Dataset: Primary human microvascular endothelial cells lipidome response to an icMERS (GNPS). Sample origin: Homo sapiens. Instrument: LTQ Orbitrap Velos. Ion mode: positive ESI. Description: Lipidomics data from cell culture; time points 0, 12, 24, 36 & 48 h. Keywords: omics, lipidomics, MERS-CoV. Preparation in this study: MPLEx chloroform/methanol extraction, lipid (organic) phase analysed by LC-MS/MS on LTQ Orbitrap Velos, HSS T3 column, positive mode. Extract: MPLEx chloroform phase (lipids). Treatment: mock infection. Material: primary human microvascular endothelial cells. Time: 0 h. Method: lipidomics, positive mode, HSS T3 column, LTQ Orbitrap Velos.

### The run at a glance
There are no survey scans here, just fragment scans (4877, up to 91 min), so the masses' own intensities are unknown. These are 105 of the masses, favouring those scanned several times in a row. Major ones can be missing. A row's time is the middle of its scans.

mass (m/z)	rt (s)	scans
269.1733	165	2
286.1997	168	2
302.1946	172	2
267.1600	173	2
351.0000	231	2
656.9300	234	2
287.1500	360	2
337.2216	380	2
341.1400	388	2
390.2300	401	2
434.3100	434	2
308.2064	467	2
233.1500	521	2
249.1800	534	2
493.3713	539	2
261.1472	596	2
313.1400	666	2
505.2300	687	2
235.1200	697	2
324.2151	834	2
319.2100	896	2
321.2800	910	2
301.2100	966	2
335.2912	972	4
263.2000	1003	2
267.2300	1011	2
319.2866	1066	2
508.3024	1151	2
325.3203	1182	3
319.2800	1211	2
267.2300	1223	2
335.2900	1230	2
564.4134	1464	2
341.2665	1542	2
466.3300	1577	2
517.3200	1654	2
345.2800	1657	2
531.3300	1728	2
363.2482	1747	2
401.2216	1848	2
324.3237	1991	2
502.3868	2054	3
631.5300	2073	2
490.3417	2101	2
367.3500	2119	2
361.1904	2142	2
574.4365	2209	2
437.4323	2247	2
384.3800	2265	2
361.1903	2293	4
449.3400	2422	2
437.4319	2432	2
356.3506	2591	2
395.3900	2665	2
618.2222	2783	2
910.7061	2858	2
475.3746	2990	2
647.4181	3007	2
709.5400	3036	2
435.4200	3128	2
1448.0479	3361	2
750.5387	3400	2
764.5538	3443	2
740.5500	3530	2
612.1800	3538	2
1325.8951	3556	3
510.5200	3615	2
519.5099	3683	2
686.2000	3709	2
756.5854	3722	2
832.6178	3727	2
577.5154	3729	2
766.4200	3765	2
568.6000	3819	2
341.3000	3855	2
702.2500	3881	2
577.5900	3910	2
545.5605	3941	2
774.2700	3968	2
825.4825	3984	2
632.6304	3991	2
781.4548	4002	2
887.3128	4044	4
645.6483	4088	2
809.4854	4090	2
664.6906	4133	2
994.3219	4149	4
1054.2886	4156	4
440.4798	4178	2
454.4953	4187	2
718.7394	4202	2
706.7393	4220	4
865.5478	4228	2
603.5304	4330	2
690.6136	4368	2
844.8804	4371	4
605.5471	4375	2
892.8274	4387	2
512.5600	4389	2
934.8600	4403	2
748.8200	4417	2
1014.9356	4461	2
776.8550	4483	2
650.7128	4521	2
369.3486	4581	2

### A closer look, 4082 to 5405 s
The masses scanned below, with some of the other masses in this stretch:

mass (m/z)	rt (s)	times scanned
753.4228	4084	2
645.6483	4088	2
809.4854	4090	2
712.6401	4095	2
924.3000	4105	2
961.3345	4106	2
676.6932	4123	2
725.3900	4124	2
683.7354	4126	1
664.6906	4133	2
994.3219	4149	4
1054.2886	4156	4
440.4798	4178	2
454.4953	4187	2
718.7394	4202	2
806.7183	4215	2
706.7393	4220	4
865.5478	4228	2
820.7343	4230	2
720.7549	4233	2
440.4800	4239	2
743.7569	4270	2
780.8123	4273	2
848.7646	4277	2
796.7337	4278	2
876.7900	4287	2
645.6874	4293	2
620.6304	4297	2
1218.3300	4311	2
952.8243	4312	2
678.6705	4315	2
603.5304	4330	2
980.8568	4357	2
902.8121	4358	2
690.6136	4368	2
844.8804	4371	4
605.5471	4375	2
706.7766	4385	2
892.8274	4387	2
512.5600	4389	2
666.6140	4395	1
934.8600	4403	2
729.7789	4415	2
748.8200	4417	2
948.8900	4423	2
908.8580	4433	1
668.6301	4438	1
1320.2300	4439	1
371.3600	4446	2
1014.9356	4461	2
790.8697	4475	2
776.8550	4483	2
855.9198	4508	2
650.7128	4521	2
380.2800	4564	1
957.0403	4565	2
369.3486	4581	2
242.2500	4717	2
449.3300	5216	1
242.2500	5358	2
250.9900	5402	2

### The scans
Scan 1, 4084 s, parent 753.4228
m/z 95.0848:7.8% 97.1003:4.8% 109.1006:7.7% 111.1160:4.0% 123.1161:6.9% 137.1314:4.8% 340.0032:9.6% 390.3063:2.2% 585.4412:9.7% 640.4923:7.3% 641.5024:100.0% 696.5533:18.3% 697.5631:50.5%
Fragments with one fitting formula: 123.1161 C9H15+, 109.1006 C8H13+, 95.0848 C7H11+. Formula: undetermined. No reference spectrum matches.

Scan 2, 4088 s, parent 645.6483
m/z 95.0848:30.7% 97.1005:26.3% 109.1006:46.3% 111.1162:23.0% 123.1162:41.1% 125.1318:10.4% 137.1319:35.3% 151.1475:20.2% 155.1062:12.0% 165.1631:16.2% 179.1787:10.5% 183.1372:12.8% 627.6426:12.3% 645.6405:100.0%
Fragments with one fitting formula: 165.1631 C12H21+, 155.1062 C9H15O2+, 151.1475 C11H19+, 137.1319 C10H17+, 125.1318 C9H17+, 123.1162 C9H15+, 111.1162 C8H15+, 109.1006 C8H13+, 97.1005 C7H13+, 95.0848 C7H11+. Formula: undetermined. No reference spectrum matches.

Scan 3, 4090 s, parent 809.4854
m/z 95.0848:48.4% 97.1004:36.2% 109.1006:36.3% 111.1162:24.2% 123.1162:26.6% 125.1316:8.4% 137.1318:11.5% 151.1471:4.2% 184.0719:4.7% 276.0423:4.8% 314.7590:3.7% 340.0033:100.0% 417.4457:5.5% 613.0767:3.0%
Fragments with one fitting formula: 137.1318 C10H17+, 125.1316 C9H17+, 123.1162 C9H15+, 111.1162 C8H15+, 109.1006 C8H13+, 97.1004 C7H13+, 95.0848 C7H11+. Formula: undetermined. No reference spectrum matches.

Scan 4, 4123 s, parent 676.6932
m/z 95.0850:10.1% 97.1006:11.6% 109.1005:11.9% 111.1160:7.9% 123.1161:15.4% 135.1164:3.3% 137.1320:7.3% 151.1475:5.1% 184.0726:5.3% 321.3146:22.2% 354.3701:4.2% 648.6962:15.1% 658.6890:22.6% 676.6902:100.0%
Fragments with one fitting formula: 151.1475 C11H19+, 137.1320 C10H17+, 135.1164 C10H15+, 123.1161 C9H15+, 111.1160 C8H15+, 109.1005 C8H13+, 97.1006 C7H13+, 95.0850 C7H11+. Formula: undetermined. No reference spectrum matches.

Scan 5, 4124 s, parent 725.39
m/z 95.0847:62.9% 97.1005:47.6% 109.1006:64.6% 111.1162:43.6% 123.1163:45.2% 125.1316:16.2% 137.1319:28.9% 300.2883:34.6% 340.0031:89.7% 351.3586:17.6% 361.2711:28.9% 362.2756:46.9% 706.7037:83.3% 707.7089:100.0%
Fragments with one fitting formula: 137.1319 C10H17+, 125.1316 C9H17+, 123.1163 C9H15+, 111.1162 C8H15+, 109.1006 C8H13+, 97.1005 C7H13+, 95.0847 C7H11+. Formula: undetermined. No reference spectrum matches.

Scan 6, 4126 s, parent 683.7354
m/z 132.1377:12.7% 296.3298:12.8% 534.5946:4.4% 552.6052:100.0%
Likely inorganic or metal-containing ion.

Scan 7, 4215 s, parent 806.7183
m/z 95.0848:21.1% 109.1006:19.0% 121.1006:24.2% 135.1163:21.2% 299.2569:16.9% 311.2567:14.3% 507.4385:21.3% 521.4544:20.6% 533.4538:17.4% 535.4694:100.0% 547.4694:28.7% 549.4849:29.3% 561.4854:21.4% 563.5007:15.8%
triacylglycerol; TG 47:2; C50H92O6; [M+NH4]+. Sum composition; the individual chains are not resolved.
Peaks: m/z 95.0848 C7H11+ | m/z 109.1006 C8H13+ | m/z 121.1006 C9H13+ | m/z 135.1163 C10H15+ | m/z 299.2569 C18H35O3+ | m/z 311.2567 C19H35O3+ | m/z 507.4385 C32H59O4+ | m/z 521.4544 C33H61O4+ | m/z 533.4538 C34H61O4+ | m/z 535.4694 C34H63O4+ | m/z 547.4694 C35H63O4+ | m/z 549.4849 C35H65O4+ | m/z 561.4854 C36H65O4+ | m/z 563.5007 C36H67O4+

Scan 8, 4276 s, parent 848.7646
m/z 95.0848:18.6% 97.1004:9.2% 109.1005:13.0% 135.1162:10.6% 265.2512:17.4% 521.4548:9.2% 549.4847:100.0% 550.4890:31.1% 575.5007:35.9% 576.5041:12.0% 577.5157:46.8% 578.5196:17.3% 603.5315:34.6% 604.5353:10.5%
Level 3: TG 50:2 | C53H98O6 | [M+NH4]+. Only the total of carbons and double bonds is known.
Peaks: m/z 95.0848 C7H11+ | m/z 97.1004 C7H13+ | m/z 109.1005 C8H13+ | m/z 135.1162 C10H15+ | m/z 265.2512 C18H33O+ | m/z 521.4548 C33H61O4+ | m/z 549.4847 C35H65O4+ | m/z 575.5007 C37H67O4+ | m/z 577.5157 C37H69O4+ | m/z 603.5315 C39H71O4+

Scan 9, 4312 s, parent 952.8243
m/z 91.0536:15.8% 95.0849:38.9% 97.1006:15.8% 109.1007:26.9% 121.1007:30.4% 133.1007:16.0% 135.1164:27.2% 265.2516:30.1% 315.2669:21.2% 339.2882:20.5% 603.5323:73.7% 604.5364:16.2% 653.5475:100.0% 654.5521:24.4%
triacylglycerol; TG 58:6; C61H106O6; [M+NH4]+.
Peaks: m/z 91.0536 C7H7+ | m/z 95.0849 C7H11+ | m/z 97.1006 C7H13+ | m/z 109.1007 C8H13+ | m/z 121.1007 C9H13+ | m/z 133.1007 C10H13+ | m/z 135.1164 C10H15+ | m/z 265.2516 C18H33O+ | m/z 315.2669 C22H35O+ | m/z 339.2882 C21H39O3+ | m/z 603.5323 C39H71O4+ | m/z 653.5475 C43H73O4+

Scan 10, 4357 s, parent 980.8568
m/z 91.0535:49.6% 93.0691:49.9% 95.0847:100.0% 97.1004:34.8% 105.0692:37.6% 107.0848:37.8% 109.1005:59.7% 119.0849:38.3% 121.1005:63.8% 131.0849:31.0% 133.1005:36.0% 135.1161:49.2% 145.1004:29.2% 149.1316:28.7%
C63H110O6, [M+NH4]+: TG 60:6 or an isomer (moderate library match). Belongs to triacylglycerol.
Peaks: m/z 91.0535 C7H7+ | m/z 93.0691 C7H9+ | m/z 95.0847 C7H11+ | m/z 97.1004 C7H13+ | m/z 105.0692 C8H9+ | m/z 107.0848 C8H11+ | m/z 109.1005 C8H13+ | m/z 119.0849 C9H11+ | m/z 121.1005 C9H13+ | m/z 131.0849 C10H11+ | m/z 133.1005 C10H13+ | m/z 135.1161 C10H15+ | m/z 145.1004 C11H13+ | m/z 149.1316 C11H17+

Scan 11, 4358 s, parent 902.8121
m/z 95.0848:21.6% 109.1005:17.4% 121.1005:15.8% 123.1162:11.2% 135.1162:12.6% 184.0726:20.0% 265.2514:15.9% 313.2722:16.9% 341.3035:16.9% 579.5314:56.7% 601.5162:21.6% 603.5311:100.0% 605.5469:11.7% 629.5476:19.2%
triacylglycerol; TG 54:3; C57H104O6; [M+NH4]+.
Peaks: m/z 95.0848 C7H11+ | m/z 109.1005 C8H13+ | m/z 121.1005 C9H13+ | m/z 123.1162 C9H15+ | m/z 135.1162 C10H15+ | m/z 265.2514 C18H33O+ | m/z 313.2722 C19H37O3+ | m/z 341.3035 C21H41O3+ | m/z 579.5314 C37H71O4+ | m/z 601.5162 C39H69O4+ | m/z 603.5311 C39H71O4+ | m/z 605.5469 C39H73O4+ | m/z 629.5476 C41H73O4+

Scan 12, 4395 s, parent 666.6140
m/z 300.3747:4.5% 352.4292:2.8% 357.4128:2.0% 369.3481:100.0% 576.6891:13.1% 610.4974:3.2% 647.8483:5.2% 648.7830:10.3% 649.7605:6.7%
Fragments are those of a cholesteryl ester. Mass fits CE 18:2, C45H76O2, as [M+NH4]+. The chain is known only by its carbons and double bonds.

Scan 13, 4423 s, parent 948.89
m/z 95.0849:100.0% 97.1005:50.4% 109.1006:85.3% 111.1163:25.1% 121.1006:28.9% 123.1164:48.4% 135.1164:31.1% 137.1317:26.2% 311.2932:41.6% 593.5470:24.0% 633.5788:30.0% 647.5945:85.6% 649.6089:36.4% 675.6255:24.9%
Lipid: TG 57:1 (C60H114O6, [M+NH4]+). Sum composition; the individual chains are not resolved.
Peaks: m/z 95.0849 C7H11+ | m/z 97.1005 C7H13+ | m/z 109.1006 C8H13+ | m/z 111.1163 C8H15+ | m/z 121.1006 C9H13+ | m/z 123.1164 C9H15+ | m/z 135.1164 C10H15+ | m/z 137.1317 C10H17+ | m/z 311.2932 C20H39O2+ | m/z 593.5470 C38H73O4+ | m/z 633.5788 C41H77O4+ | m/z 647.5945 C42H79O4+ | m/z 649.6089 C42H81O4+ | m/z 675.6255 C44H83O4+

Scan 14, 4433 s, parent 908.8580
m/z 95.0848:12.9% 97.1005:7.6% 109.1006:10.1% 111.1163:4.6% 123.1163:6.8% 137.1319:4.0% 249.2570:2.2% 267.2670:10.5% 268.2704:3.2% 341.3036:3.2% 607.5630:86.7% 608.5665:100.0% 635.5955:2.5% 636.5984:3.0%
Lipid: TG 54:0 (C57H110O6, [M+NH4]+). Only the total of carbons and double bonds is known.
Peaks: m/z 95.0848 C7H11+ | m/z 97.1005 C7H13+ | m/z 109.1006 C8H13+ | m/z 111.1163 C8H15+ | m/z 123.1163 C9H15+ | m/z 267.2670 C18H35O+ | m/z 607.5630 C39H75O4+

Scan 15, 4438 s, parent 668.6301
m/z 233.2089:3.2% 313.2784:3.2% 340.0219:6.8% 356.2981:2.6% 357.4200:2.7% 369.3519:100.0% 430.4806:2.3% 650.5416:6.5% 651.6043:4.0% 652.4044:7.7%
Fragments are those of a cholesteryl ester. Mass fits CE 18:1, C45H78O2, as [M+NH4]+.
Peaks: m/z 651.6043 C45H79O2+ (loss of NH3)

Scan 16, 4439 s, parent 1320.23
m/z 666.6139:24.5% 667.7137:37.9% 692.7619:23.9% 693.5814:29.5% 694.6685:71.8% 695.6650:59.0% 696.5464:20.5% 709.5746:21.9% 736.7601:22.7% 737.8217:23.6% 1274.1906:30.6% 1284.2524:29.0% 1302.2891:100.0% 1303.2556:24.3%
Formula: undetermined. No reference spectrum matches.

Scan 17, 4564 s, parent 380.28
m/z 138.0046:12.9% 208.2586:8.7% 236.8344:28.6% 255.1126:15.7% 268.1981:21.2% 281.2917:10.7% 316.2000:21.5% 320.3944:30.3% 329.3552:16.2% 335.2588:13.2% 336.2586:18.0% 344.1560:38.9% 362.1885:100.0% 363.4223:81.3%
Formula: undetermined. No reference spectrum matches.

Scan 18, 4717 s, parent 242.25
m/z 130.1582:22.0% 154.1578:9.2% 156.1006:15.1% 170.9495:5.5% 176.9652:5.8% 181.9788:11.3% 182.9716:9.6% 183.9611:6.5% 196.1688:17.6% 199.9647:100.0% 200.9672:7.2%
Formula: undetermined. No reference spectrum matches.

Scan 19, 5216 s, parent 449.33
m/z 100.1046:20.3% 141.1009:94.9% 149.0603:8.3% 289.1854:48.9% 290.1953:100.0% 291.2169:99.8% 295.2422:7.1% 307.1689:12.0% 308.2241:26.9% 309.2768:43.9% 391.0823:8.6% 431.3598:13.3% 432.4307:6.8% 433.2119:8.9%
Formula: undetermined. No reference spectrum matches.

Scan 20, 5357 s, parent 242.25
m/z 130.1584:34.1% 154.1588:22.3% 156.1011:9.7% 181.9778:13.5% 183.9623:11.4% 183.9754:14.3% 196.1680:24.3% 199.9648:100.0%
Formula: undetermined. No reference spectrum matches.

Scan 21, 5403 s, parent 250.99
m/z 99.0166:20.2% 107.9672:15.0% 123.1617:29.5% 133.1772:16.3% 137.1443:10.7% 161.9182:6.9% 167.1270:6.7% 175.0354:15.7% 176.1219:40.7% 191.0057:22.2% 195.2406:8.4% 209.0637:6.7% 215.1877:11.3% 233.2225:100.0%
Likely inorganic or metal-containing ion. This scan alone may not settle the call.

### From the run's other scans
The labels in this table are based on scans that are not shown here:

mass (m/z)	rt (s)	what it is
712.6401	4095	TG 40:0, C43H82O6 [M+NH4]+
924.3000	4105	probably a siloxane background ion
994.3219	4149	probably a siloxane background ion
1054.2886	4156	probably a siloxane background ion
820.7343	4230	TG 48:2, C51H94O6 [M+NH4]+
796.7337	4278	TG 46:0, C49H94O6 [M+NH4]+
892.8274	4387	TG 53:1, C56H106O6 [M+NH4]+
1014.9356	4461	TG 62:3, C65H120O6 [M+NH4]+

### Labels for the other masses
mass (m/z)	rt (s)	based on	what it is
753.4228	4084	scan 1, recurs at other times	unknown (perhaps background, or a peak's tail)
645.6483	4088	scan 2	unknown
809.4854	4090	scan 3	unknown
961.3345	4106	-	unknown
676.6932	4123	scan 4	unknown
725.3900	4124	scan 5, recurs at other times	unknown (perhaps background, or a peak's tail)
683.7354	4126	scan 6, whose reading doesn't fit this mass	unknown
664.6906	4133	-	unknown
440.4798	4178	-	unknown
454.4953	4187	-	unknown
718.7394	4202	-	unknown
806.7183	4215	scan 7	TG 47:2, C50H92O6 [M+NH4]+
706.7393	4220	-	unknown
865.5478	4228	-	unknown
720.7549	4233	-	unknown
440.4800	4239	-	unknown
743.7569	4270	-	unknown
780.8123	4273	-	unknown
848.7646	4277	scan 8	TG 50:2, C53H98O6 [M+NH4]+
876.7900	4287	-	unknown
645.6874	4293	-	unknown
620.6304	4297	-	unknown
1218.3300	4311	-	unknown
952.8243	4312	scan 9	TG 58:6, C61H106O6 [M+NH4]+
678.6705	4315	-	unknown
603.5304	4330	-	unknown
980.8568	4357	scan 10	tentatively TG 60:6 or an isomer, C63H110O6 [M+NH4]+
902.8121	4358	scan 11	TG 54:3, C57H104O6 [M+NH4]+
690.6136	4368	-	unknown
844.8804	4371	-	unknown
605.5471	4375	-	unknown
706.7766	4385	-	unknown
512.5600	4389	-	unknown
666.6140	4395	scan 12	CE 18:2, C45H76O2 [M+NH4]+
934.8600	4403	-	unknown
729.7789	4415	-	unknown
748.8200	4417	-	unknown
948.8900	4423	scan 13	TG 57:1, C60H114O6 [M+NH4]+
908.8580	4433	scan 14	TG 54:0, C57H110O6 [M+NH4]+
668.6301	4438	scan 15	CE 18:1, C45H78O2 [M+NH4]+
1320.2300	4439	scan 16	unknown
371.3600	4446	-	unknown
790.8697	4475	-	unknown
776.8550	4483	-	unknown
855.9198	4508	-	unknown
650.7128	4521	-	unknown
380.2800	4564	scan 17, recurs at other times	unknown (perhaps background, or a peak's tail)
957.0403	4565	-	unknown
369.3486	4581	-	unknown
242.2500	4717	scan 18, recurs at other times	unknown (perhaps background, or a peak's tail)
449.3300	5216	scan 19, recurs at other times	unknown (perhaps background, or a peak's tail)
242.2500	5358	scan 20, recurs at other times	unknown (perhaps background, or a peak's tail)
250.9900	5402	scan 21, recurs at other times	probably an inorganic or metal-containing ion (perhaps background, or a peak's tail)